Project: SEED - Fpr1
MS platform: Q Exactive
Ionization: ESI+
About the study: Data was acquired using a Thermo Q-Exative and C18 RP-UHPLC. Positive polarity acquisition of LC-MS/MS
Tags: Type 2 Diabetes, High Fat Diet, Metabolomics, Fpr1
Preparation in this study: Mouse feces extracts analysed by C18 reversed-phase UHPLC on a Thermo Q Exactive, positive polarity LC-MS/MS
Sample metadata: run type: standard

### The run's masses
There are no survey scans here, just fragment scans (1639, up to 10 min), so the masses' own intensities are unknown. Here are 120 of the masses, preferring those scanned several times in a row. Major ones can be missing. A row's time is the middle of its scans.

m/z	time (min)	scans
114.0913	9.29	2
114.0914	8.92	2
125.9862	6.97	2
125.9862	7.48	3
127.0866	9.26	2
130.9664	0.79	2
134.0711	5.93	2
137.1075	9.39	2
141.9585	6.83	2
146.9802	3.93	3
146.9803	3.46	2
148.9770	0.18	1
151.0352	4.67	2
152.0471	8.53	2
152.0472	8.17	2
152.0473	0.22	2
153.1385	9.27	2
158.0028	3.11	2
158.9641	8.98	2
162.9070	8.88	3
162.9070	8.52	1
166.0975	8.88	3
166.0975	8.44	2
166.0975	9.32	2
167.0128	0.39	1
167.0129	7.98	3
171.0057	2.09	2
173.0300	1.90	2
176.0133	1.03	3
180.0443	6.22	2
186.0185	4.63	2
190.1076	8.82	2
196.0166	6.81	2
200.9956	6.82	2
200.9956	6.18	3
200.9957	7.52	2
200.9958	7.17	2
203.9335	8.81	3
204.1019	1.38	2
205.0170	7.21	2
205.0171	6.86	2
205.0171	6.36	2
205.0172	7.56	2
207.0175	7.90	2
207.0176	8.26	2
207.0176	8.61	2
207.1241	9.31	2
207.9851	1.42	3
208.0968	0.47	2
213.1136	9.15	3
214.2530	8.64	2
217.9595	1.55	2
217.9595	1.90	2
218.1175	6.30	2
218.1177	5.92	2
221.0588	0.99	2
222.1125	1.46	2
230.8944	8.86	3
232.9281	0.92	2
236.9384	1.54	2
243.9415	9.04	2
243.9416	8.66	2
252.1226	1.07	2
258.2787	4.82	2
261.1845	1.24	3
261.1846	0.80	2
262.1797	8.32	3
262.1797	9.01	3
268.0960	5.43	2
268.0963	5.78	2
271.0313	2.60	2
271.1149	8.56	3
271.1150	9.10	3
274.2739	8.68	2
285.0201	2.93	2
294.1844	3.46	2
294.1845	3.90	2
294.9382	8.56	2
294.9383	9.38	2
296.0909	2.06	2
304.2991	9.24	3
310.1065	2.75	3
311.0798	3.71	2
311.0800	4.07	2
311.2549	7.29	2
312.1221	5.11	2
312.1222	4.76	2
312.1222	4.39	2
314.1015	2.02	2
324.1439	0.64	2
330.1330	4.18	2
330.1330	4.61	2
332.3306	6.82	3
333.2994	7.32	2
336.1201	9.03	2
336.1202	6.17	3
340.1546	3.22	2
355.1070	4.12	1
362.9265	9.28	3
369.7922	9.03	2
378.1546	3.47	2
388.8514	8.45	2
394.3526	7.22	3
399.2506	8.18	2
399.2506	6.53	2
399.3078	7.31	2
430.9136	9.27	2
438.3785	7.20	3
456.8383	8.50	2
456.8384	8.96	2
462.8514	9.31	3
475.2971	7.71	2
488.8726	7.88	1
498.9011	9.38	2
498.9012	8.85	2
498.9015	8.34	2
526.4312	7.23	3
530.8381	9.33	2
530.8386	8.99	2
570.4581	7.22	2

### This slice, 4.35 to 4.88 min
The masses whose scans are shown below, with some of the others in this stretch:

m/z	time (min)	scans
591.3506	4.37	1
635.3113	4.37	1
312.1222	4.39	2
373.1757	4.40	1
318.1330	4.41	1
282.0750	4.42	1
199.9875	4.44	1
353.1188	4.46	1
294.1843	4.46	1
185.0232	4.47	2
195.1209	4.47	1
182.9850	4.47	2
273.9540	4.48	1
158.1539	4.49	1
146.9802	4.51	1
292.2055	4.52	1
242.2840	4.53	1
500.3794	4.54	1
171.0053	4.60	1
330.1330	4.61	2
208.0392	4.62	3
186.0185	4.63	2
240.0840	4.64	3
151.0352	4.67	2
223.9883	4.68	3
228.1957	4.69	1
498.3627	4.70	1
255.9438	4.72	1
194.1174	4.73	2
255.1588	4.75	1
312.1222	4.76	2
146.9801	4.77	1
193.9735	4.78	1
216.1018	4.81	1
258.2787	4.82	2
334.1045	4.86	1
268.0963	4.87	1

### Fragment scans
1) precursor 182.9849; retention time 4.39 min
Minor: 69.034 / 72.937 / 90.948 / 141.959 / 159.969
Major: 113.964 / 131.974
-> Reads as inorganic or metal-containing ion.

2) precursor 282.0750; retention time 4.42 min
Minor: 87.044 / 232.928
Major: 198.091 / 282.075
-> Tentative composition C16H12NO4+. A better scan would help confirm this.
Annotated peaks: 198.091: C13H12NO+ (C3O3 lost); 282.075: precursor

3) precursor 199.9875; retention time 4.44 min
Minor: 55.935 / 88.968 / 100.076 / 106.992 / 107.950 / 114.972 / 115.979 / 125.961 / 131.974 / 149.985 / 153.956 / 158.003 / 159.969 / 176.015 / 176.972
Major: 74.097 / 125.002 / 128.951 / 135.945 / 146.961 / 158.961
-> Reads as inorganic or metal-containing ion.

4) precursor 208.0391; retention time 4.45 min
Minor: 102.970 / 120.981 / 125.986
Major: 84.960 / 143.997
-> Likely calcium adduct ion: CaC7H10N3O2+.

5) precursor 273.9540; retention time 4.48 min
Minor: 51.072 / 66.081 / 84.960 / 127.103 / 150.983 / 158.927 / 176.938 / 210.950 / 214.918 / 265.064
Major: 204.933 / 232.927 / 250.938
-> Reads as inorganic or metal-containing ion.

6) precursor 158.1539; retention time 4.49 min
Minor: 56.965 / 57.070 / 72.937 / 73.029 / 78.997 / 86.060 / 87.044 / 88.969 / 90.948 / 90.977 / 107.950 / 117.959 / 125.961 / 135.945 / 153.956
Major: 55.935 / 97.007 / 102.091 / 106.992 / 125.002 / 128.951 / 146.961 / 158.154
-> C9H20NO+; most likely C9H19NO as [M+H]+. No structure assigned. Some main peaks are unassigned, so the spectrum may be mixed.

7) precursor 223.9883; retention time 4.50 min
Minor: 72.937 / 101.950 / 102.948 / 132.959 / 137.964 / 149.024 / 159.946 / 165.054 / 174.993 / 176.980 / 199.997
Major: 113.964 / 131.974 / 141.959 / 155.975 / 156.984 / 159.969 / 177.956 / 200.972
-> Reads as inorganic or metal-containing ion.

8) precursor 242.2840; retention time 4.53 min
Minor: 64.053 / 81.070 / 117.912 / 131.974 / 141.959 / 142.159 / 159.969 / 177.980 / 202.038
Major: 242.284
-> Tentative composition C16H36N+.

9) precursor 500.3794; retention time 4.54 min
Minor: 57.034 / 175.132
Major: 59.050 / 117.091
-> Likely PPG (8), CC(O)COC(C)COC(C)COC(C)COC(C)COC(C)COC(C)COC(C)CO (C24H50O9, [M+NH4]+). Class: Organooxygen compounds.
Ranked candidates for C24H50O9 [M+NH4]+: PPG (8), CC(O)COC(C)COC(C)COC(C)COC(C)COC(C)COC(C)COC(C)CO: 72%; CC(O)COC(C)COC(C)COC(C)COCC(C)OCC(C)OCC(C)OCC(C)O: 6%; not listed: 22%
Annotated peaks: 57.034: C3H5O+; 59.050: C3H7O+; 117.091: C6H13O2+; 175.132: C9H19O3+

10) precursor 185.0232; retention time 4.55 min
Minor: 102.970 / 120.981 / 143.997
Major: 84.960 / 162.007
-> Likely calcium adduct ion: CaC5H9N2O3+.

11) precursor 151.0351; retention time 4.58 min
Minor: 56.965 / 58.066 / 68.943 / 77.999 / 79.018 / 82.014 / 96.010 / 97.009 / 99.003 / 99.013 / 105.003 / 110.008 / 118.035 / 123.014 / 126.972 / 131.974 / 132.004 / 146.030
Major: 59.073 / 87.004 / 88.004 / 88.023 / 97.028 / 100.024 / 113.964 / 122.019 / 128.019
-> Likely magnesium adduct ion: MgC5H7N2O2+.

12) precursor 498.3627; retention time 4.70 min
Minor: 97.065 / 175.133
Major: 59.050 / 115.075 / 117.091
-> C24H52NO9+; most likely C24H48O9 as [M+NH4]+. No structure assigned. Class: Organooxygen compounds.
Annotated peaks: 59.050: C3H7O+; 97.065: C6H9O+; 115.075: C6H11O2+; 117.091: C6H13O2+; 175.133: C9H19O3+

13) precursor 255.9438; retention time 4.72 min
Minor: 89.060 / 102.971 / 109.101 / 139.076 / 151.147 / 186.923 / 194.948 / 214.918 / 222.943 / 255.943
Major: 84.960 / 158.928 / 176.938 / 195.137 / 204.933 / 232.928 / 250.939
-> Reads as inorganic or metal-containing ion.

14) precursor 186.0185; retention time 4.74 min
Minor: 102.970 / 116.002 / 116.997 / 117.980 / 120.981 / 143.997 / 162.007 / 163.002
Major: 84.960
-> Likely calcium adduct ion: CaC4H8N3O3+.

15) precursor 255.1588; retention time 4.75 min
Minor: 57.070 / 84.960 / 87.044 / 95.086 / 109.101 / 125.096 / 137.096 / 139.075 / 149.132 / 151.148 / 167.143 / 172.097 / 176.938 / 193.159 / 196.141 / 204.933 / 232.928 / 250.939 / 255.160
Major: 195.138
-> C14H23O4+; most likely C14H22O4 as [M+H]+. No structure assigned.
Annotated peaks: 57.070: C4H9+; 87.044: C4H7O2+; 95.086: C7H11+; 109.101: C8H13+; 125.096: C8H13O+; 137.096: C9H13O+; 139.075: C8H11O2+; 149.132: C11H17+; 151.148: C11H19+; 167.143: C11H19O+ (C3H4O3 lost); 193.159: C13H21O+ (CH2O3 lost); 195.138: C12H19O2+ (C2H4O2 lost); 255.160: precursor

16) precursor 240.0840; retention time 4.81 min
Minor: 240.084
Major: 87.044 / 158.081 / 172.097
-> Tentative composition C9H15NNaO5+. Another ion of the same compound would help confirm this.
Annotated peaks: 87.044: C4H7O2+; 158.081: C7H12NO3+ (C2H3NaO2 lost); 172.097: C8H14NO3+ (CHNaO2 lost); 240.084: precursor

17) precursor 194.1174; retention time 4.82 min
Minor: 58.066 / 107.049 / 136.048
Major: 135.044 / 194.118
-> Tentatively (4-carboxyphenyl)methyl-trimethylazanium, C[N+](C)(C)Cc1ccc(C(=O)O)cc1 (C11H16NO2, [M]+).
Ranked candidates for C11H16NO2 [M]+: (4-carboxyphenyl)methyl-trimethylazanium, C[N+](C)(C)Cc1ccc(C(=O)O)cc1: 58%; (3-carboxyphenyl)methyl-trimethylazanium, C[N+](C)(C)Cc1cccc(C(=O)O)c1: 6%; not listed: 36%
Annotated peaks: 58.066: C3H8N+; 107.049: C7H7O+ (C4H9NO lost); 135.044: C8H7O2+ (C3H9N lost); 194.118: precursor

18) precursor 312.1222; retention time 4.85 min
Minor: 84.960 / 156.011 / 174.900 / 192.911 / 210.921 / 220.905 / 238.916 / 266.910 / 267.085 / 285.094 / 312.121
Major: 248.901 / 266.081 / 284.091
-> Neutral losses: C2H4 to 284.091, C2H6O to 266.081. No confident formula. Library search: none.

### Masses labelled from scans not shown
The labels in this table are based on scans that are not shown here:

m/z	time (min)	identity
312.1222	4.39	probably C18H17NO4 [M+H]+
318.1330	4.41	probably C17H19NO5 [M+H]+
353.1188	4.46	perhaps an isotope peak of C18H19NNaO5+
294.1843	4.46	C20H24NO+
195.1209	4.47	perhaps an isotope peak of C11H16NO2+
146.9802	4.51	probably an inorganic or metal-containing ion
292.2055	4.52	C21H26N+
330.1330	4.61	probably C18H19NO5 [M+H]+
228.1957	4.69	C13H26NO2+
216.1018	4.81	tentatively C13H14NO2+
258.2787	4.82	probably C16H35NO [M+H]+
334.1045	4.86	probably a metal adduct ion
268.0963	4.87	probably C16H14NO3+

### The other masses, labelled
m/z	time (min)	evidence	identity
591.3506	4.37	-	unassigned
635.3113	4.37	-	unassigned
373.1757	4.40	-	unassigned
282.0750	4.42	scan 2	tentatively C16H12NO4+
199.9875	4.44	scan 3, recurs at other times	probably an inorganic or metal-containing ion (perhaps background, or a peak's tail)
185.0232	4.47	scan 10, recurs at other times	probably a calcium adduct ion (perhaps background, or a peak's tail)
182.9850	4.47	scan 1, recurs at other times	probably an inorganic or metal-containing ion (perhaps background, or a peak's tail)
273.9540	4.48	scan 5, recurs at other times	probably an inorganic or metal-containing ion (perhaps background, or a peak's tail)
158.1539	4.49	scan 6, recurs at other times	probably C9H19NO [M+H]+ (the spectrum may be mixed) (perhaps background, or a peak's tail)
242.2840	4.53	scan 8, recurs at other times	tentatively C16H36N+ (perhaps background, or a peak's tail)
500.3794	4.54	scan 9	likely PPG (8), C24H50O9 [M+NH4]+, usually a lab contaminant
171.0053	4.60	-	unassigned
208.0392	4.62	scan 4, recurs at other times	probably a calcium adduct ion (perhaps background, or a peak's tail)
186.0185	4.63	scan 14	probably a calcium adduct ion
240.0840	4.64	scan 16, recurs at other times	tentatively C9H15NNaO5+ (perhaps background, or a peak's tail)
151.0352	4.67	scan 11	probably a magnesium adduct ion
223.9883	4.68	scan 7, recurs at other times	probably an inorganic or metal-containing ion (perhaps background, or a peak's tail)
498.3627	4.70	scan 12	probably C24H48O9 [M+NH4]+
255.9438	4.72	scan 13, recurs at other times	probably an inorganic or metal-containing ion (perhaps background, or a peak's tail)
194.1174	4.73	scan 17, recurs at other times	tentatively (4-carboxyphenyl)methyl-trimethylazanium, C11H16NO2 [M]+, usually a lab contaminant (perhaps background, or a peak's tail)
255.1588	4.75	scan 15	probably C14H22O4 [M+H]+
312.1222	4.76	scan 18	unassigned
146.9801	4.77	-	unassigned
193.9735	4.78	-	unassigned